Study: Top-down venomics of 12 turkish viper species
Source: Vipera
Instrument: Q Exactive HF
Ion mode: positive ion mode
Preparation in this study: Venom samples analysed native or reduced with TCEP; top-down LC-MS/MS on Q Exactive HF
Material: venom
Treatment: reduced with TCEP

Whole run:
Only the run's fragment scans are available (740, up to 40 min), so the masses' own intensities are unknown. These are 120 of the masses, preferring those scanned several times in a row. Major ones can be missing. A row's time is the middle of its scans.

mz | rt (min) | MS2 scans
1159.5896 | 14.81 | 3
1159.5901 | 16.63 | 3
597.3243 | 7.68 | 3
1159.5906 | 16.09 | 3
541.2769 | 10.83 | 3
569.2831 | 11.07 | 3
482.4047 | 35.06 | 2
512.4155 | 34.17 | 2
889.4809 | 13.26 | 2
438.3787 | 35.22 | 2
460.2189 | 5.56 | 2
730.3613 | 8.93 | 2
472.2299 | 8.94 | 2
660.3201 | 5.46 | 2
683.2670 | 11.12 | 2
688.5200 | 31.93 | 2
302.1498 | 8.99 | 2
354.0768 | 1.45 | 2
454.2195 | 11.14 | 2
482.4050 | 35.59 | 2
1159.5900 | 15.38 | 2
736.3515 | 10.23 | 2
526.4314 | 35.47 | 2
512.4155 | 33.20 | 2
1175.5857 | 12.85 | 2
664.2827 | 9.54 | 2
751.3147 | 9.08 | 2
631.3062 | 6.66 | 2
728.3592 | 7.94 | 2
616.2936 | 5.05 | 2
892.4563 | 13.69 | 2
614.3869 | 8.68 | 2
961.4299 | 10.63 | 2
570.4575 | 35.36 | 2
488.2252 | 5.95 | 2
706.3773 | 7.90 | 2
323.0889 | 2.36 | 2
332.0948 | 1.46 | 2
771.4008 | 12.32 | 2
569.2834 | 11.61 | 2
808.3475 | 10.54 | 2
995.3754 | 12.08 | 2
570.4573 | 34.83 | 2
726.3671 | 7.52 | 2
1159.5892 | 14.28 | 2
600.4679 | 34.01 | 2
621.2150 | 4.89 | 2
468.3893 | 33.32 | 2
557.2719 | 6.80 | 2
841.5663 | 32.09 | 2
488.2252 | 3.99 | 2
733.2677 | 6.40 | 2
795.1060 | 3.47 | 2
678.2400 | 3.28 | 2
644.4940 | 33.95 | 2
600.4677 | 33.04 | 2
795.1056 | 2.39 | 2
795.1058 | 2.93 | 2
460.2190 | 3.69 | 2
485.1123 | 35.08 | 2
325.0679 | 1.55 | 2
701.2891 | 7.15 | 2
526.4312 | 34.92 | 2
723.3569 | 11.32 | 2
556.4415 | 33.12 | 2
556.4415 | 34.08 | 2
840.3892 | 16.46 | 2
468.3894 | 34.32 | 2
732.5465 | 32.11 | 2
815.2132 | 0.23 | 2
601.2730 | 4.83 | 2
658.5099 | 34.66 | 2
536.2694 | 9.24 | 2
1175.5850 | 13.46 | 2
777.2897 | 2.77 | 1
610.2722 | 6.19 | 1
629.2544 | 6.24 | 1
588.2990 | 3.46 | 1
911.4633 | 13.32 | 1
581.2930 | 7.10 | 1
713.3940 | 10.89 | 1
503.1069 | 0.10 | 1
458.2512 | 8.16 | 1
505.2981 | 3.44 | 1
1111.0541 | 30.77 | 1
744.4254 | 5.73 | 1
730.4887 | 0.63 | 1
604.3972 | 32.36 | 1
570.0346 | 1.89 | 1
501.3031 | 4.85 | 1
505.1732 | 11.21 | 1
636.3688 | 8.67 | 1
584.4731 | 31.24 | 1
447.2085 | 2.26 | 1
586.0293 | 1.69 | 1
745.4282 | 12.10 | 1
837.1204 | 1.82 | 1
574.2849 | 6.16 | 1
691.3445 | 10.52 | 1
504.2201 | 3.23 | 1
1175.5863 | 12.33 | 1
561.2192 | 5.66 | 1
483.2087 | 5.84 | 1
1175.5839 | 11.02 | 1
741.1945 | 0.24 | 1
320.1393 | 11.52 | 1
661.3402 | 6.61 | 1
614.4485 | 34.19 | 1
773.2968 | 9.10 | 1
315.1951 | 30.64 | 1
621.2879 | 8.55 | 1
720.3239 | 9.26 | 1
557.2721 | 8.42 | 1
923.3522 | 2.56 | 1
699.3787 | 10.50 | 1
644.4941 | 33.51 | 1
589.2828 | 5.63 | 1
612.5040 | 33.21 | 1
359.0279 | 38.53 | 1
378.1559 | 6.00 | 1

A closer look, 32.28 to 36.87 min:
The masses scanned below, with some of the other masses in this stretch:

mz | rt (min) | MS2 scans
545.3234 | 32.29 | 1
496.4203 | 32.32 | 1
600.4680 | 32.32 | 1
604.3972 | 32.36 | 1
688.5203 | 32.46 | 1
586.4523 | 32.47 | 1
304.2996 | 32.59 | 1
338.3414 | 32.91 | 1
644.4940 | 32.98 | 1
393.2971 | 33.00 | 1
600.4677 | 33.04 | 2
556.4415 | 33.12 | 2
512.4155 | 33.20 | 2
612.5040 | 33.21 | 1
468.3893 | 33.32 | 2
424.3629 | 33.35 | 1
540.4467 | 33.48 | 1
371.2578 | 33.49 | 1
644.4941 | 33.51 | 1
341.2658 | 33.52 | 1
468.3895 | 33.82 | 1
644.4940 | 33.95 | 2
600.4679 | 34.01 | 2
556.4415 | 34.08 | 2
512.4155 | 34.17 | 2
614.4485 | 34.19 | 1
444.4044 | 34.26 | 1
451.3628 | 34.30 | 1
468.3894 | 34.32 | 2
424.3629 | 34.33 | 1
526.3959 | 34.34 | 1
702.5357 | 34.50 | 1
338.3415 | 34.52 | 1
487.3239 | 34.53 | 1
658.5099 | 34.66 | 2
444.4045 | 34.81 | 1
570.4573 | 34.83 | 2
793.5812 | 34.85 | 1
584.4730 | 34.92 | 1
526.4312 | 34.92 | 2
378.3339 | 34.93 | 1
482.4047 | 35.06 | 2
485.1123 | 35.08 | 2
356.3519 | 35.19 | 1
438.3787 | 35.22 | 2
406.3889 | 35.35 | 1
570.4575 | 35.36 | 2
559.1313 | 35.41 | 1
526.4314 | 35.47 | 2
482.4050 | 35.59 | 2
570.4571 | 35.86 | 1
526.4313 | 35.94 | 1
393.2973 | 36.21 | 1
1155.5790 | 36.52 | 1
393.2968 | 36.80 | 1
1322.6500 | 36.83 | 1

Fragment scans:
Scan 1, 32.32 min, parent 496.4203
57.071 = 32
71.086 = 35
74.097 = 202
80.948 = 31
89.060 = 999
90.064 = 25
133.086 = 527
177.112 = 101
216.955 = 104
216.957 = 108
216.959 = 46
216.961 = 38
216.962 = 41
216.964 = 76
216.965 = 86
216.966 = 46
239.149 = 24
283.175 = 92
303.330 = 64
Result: Composition C26H58NO7+; not identified further. Class: Organooxygen compounds.
Fragment ions:
283.175 C12H27O7+

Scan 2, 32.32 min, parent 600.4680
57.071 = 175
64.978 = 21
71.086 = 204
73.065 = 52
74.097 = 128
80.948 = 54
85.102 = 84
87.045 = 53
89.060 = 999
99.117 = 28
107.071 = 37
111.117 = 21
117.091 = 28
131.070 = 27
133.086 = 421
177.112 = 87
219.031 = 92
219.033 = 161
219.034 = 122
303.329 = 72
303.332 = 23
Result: Composition C30H66NO10+; not identified further. Class: Organooxygen compounds.
Fragment ions:
177.112 C8H17O4+
133.086 C6H13O3+
89.060 C4H9O2+
87.045 C4H7O2+
85.102 C6H13+
73.065 C4H9O+
71.086 C5H11+
57.071 C4H9+

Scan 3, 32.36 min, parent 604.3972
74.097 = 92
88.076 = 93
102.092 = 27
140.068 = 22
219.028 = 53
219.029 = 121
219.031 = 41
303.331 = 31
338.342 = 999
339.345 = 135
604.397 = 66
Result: By mass alone: 88.076 C4H10NO+, 74.097 C4H12N+.

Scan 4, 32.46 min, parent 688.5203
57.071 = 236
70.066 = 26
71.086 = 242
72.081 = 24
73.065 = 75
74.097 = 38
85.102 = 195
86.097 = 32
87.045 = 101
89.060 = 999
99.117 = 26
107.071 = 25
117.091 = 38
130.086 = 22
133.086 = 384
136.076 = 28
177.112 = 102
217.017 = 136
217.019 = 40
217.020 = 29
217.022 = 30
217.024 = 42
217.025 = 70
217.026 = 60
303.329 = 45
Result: Likely formula C34H70O12 ([M+NH4]+, ion C34H74NO12+). Class: Organooxygen compounds.
Possible structures for C34H70O12 [M+NH4]+ (probability):
CCCCCCCCCCCCOCCOCCOCCOCCOCCOCCOCCOCCOCCOCCOCCO: 51%
none of these: 49%
Fragment ions:
177.112 C8H17O4+
133.086 C6H13O3+
89.060 C4H9O2+
87.045 C4H7O2+
85.102 C6H13+
73.065 C4H9O+
71.086 C5H11+
57.071 C4H9+

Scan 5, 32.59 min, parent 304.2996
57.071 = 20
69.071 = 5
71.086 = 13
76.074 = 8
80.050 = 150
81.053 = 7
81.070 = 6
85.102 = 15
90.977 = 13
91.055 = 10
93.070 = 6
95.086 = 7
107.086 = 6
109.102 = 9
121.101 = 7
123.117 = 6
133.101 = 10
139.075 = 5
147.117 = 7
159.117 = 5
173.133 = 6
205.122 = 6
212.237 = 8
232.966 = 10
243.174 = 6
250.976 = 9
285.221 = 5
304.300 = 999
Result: [M]+ of C21H38N: Cetylpyridinium, CCCCCCCCCCCCCCCC[n+]1ccccc1, or an isomer much like it. Class: Pyridines and derivatives.
Fragment ions:
304.300 C21H38N+ precursor
212.237 C14H30N+ (C7H8 lost)
147.117 C11H15+
133.101 C10H13+
123.117 C9H15+
121.101 C9H13+
109.102 C8H13+
95.086 C7H11+
91.055 C7H7+
85.102 C6H13+
81.070 C6H9+
80.050 C5H6N+
71.086 C5H11+
57.071 C4H9+

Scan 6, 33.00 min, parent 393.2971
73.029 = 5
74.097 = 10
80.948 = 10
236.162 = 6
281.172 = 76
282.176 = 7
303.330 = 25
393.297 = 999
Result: [M+Na]+ of C22H42O4: Di(2-ethylhexyl) adipate, CCCCC(CC)COC(=O)CCCCC(=O)OCC(CC)CCCC, or an isomer much like it.
Fragment ions:
393.297 C22H42NaO4+ precursor
281.172 C14H26NaO4+
73.029 C3H5O2+

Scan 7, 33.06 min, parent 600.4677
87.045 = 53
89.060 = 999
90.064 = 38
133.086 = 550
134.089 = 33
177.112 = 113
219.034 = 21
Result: [M+NH4]+ of C30H62O10: Polidocanol, CCCCCCCCCCCCOCCOCCOCCOCCOCCOCCOCCOCCOCCO, or an isomer much like it. Class: Organooxygen compounds.
Possible structures for C30H62O10 [M+NH4]+ (probability):
Polidocanol, CCCCCCCCCCCCOCCOCCOCCOCCOCCOCCOCCOCCOCCO: 44%
none of these: 56%
Fragment ions:
177.112 C8H17O4+
133.086 C6H13O3+
89.060 C4H9O2+
87.045 C4H7O2+

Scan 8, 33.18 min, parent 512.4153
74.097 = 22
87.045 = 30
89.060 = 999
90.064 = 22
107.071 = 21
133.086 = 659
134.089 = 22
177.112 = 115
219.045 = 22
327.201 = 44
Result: Likely formula C26H54O8 ([M+NH4]+, ion C26H58NO8+). Class: Organooxygen compounds.
Possible structures for C26H54O8 [M+NH4]+ (probability):
Dodecylheptaglycol, CCCCCCCCCCCCOCCOCCOCCOCCOCCOCCOCCO: 17%
CCCCCCCCCCC(C)OCCOCCOCCOCCOCCOCCOCCO (in silico): 4%
none of these: 79%
Fragment ions:
177.112 C8H17O4+
133.086 C6H13O3+
89.060 C4H9O2+

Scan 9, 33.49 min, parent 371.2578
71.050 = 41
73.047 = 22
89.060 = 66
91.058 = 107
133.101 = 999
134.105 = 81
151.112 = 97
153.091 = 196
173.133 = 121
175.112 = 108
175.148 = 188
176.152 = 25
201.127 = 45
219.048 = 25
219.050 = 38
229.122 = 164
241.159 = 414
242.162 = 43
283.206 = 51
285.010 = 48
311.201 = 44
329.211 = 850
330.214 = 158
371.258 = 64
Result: Composition C24H35O3+; not identified further.
Fragment ions:
371.258 C24H35O3+ precursor
311.201 C21H27O2+ (C3H8O lost)
283.206 C20H27O+ (C4H8O2 lost)
241.159 C17H21O+
229.122 C15H17O2+
201.127 C14H17O+
175.148 C13H19+
175.112 C12H15O+
173.133 C13H17+
153.091 C9H13O2+
151.112 C10H15O+
133.101 C10H13+
71.050 C4H7O+

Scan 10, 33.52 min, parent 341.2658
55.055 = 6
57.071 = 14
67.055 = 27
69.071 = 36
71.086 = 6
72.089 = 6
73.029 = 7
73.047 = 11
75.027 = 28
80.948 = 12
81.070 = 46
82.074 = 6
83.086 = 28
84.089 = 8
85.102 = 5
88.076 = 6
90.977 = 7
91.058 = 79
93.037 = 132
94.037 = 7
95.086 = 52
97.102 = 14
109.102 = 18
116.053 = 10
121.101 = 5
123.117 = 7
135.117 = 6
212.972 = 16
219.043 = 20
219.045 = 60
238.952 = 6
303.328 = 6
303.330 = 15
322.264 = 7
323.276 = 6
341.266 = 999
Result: By mass alone: 123.117 C9H15+, 109.102 C8H13+, 97.102 C7H13+, 95.086 C7H11+, 83.086 C6H11+, 81.070 C6H9+, 73.029 C3H5O2+, 69.071 C5H9+, 67.055 C5H7+.

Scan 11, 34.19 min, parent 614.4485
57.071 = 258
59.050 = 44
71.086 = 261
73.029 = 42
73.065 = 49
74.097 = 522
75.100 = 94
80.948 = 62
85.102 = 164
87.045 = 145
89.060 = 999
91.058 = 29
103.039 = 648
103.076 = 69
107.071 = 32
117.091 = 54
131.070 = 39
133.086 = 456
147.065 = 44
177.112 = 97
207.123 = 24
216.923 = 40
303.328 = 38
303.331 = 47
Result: Composition C30H64NO11+; not identified further. Class: Carboxylic acids and derivatives. A better scan would help confirm this.
Fragment ions:
177.112 C8H17O4+
147.065 C6H11O4+
133.086 C6H13O3+
117.091 C6H13O2+
103.076 C5H11O2+
103.039 C4H7O3+
89.060 C4H9O2+
87.045 C4H7O2+
85.102 C6H13+
73.065 C4H9O+
73.029 C3H5O2+
71.086 C5H11+
59.050 C3H7O+
57.071 C4H9+

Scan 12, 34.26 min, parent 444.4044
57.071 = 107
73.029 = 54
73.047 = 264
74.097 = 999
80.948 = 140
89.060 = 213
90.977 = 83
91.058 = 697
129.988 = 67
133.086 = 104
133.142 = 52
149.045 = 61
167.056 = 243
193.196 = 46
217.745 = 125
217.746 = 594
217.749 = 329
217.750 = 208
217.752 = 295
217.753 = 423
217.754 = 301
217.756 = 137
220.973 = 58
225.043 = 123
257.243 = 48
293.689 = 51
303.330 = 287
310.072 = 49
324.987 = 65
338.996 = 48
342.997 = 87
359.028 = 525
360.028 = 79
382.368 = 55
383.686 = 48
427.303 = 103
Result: By mass alone: 149.045 C5H9O5+, 133.086 C6H13O3+, 89.060 C4H9O2+, 74.097 C4H12N+, 73.029 C3H5O2+.

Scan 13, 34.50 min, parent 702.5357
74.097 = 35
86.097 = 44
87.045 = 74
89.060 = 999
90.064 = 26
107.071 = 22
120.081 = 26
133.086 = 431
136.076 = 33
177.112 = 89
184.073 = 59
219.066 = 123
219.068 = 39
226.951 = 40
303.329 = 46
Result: Best ion formula, uncertain: C35H76NO12+.
Possible structures for C35H72O12 [M+NH4]+ (probability):
CCCCCCCCCCCCCOCCOCCOCCOCCOCCOCCOCCOCCOCCOCCOCCO: 41%
none of these: 59%
Fragment ions:
219.066 C12H11O4+
177.112 C8H17O4+
133.086 C6H13O3+
89.060 C4H9O2+
87.045 C4H7O2+

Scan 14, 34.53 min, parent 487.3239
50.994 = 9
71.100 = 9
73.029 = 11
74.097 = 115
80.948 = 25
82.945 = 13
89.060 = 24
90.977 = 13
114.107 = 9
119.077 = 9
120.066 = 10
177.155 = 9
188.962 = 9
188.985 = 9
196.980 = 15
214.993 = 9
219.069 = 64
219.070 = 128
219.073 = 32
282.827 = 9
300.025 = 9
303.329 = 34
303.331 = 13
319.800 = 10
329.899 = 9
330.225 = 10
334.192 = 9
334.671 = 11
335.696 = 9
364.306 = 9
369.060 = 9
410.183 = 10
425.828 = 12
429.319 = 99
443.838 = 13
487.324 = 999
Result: By mass alone: 120.066 C4H10NO3+, 89.060 C4H9O2+, 74.097 C4H12N+, 73.029 C3H5O2+.

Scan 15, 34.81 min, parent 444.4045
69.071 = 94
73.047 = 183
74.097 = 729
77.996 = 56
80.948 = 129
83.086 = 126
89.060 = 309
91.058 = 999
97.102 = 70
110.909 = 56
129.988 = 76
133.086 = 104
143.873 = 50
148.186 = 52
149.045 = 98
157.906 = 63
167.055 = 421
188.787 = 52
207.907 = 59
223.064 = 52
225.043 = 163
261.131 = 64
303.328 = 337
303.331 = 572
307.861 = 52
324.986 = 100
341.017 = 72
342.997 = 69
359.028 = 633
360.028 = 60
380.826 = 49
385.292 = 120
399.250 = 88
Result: Best ion formula, uncertain: C26H54NO4+. A better scan would help confirm this.

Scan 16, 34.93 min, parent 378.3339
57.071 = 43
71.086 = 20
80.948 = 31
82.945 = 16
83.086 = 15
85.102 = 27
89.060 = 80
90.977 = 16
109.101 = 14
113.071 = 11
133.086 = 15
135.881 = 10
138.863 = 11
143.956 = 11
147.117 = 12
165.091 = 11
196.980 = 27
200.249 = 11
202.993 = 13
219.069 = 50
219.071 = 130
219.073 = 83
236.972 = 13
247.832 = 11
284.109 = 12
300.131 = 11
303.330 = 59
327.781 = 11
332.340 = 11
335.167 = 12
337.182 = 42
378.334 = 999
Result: By mass alone: 147.117 C11H15+, 133.086 C6H13O3+, 113.071 C5H9N2O+, 109.101 C8H13+, 89.060 C4H9O2+, 85.102 C6H13+, 83.086 C6H11+, 71.086 C5H11+.

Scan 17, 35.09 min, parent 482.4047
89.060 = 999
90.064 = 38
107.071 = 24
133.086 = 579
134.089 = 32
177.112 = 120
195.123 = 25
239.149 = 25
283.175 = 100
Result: Likely formula C25H52O7 ([M+NH4]+, ion C25H56NO7+). Class: Organooxygen compounds.
Possible structures for C25H52O7 [M+NH4]+ (probability):
CCCCCCCCCCCCCOCCOCCOCCOCCOCCOCCO: 27%
CCCCCCCCCCCC(C)OCCOCCOCCOCCOCCOCCO (in silico): 8%
none of these: 65%
Fragment ions:
283.175 C12H27O7+

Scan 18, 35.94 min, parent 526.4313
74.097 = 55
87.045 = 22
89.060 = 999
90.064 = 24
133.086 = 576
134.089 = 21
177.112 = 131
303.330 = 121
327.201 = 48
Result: Best ion formula, uncertain: C27H60NO8+. Class: Organooxygen compounds.
Possible structures for C27H56O8 [M+NH4]+ (probability):
CCCCCCCCCCCCCOCCOCCOCCOCCOCCOCCOCCO: 12%
CC(C)CCCCCCCCCCOCCOCCOCCOCCOCCOCCOCCO: 3%
CCCCCCCCCCCC(C)OCCOCCOCCOCCOCCOCCOCCO (in silico): 3%
none of these: 82%

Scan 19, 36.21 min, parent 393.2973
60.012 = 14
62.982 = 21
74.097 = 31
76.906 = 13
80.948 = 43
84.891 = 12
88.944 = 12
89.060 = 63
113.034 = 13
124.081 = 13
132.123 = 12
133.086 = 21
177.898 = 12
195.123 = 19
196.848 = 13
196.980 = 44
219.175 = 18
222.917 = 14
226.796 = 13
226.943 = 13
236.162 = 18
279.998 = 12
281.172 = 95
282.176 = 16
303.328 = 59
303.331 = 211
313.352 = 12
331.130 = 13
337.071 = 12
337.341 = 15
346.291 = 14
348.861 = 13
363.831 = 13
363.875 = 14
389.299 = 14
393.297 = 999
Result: Composition C22H42NaO4+; not identified further. A better scan would help confirm this.

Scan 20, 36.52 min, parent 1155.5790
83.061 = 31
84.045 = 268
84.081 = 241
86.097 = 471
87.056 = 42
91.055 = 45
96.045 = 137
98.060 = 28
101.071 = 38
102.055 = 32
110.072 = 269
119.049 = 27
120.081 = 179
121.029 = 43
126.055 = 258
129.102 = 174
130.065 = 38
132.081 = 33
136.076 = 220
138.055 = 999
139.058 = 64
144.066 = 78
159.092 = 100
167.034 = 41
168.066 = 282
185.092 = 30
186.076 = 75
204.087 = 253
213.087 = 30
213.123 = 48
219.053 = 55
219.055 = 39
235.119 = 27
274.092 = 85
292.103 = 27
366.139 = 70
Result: By mass alone: 168.066 C8H10NO3+, 159.092 C10H11N2+, 144.066 C6H10NO3+, 138.055 C7H8NO2+, 136.076 C8H10NO+, 126.055 C6H8NO2+, 120.081 C8H10N+, 110.072 C5H8N3+, 96.045 C5H6NO+, 86.097 C5H12N+, 84.081 C5H10N+, 84.045 C4H6NO+.

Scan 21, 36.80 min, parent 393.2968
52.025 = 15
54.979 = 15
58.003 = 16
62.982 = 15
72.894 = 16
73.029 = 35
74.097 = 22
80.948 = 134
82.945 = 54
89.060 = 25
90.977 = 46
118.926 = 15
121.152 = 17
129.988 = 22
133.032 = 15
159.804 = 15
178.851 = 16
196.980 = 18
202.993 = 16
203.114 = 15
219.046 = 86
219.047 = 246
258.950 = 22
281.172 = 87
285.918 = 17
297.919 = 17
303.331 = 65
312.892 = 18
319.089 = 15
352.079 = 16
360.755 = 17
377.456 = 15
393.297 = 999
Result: Best ion formula, uncertain: C22H42NaO4+. This spectrum alone may not be enough to confirm it.

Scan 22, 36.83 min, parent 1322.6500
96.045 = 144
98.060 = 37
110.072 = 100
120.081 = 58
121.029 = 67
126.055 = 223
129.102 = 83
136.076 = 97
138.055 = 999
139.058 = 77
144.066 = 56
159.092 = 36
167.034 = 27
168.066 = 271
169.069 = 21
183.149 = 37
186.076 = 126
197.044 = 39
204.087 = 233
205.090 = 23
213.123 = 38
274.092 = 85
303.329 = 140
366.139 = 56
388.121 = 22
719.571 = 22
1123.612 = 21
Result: By mass alone: 168.066 C8H10NO3+, 144.066 C6H10NO3+, 138.055 C7H8NO2+, 136.076 C8H10NO+, 126.055 C6H8NO2+, 120.081 C8H10N+, 110.072 C5H8N3+, 96.045 C5H6NO+.

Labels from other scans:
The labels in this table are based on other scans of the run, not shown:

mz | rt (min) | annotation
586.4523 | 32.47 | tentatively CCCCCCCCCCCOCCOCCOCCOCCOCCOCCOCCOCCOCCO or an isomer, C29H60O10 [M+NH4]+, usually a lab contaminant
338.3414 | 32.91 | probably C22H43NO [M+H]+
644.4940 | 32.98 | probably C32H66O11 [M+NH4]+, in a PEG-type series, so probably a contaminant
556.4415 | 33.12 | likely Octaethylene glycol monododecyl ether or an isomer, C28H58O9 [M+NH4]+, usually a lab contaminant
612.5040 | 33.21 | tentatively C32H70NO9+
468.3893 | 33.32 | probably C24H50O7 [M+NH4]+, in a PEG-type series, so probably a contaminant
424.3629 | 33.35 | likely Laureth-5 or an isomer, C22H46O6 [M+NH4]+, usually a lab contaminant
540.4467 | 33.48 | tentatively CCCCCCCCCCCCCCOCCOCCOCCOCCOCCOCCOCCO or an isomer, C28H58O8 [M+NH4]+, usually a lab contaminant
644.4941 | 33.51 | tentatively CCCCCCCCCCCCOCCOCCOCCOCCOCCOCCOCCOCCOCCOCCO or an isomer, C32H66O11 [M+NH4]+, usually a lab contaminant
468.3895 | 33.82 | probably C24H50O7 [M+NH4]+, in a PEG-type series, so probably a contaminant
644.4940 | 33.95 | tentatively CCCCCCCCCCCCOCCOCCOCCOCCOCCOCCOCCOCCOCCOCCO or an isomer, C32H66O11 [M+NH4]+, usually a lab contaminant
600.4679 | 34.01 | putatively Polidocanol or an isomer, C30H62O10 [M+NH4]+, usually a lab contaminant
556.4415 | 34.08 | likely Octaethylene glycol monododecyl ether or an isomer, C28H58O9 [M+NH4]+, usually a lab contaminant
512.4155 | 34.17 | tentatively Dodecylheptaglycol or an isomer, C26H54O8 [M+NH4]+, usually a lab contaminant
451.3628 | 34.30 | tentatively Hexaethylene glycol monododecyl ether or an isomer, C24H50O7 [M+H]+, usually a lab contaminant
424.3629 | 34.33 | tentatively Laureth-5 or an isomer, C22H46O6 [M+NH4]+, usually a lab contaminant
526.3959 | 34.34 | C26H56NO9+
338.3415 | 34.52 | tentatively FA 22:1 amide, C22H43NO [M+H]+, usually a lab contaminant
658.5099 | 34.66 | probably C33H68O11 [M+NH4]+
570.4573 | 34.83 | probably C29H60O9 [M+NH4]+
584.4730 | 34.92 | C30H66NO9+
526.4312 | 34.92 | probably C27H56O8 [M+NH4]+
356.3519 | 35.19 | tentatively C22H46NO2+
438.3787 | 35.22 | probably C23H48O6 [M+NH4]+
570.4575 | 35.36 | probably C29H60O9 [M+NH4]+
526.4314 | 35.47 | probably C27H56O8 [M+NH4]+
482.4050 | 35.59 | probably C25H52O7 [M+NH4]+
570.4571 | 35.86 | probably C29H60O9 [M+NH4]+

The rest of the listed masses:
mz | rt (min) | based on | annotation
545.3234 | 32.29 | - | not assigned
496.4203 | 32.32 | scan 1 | C26H58NO7+
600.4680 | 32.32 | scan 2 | C30H66NO10+, in a PEG-type series, so probably a contaminant
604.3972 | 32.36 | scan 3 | not assigned
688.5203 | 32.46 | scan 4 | probably C34H70O12 [M+NH4]+, in a PEG-type series, so probably a contaminant
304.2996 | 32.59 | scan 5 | Cetylpyridinium or an isomer, C21H38N [M]+, usually a lab contaminant
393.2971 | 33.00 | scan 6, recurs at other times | Di(2-ethylhexyl) adipate or an isomer, C22H42O4 [M+Na]+, usually a lab contaminant (perhaps background, or a peak's tail)
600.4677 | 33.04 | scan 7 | Polidocanol or an isomer, C30H62O10 [M+NH4]+, usually a lab contaminant
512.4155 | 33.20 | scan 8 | probably C26H54O8 [M+NH4]+, in a PEG-type series, so probably a contaminant
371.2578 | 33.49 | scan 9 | C24H35O3+
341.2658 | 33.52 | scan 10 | not assigned
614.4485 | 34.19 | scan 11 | probably C30H64NO11+
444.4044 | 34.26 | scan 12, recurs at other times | not assigned (perhaps background, or a peak's tail)
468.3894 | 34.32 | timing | probably [M+NH4]+ of the molecule that gives 451.3628 (tentatively Hexaethylene glycol monododecyl ether or an isomer), usually a lab contaminant
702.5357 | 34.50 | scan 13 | tentatively C35H76NO12+
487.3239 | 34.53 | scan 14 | not assigned
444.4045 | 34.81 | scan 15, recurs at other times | tentatively C26H54NO4+ (perhaps background, or a peak's tail)
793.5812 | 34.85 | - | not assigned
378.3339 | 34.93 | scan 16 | not assigned
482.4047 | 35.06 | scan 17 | probably C25H52O7 [M+NH4]+
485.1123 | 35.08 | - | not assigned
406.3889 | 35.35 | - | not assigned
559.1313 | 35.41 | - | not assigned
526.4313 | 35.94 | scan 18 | tentatively C27H60NO8+
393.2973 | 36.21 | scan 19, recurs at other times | probably C22H42NaO4+ (perhaps background, or a peak's tail)
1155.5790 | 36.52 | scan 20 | not assigned
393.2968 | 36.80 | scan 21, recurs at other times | tentatively C22H42NaO4+ (perhaps background, or a peak's tail)
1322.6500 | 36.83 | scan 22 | not assigned

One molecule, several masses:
- At 34.30 min, 2 masses probably come from one molecule, tentatively Hexaethylene glycol monododecyl ether or an isomer (C24H50O7), usually a lab contaminant: 451.3628 [M+H]+ and 468.3894 [M+NH4]+.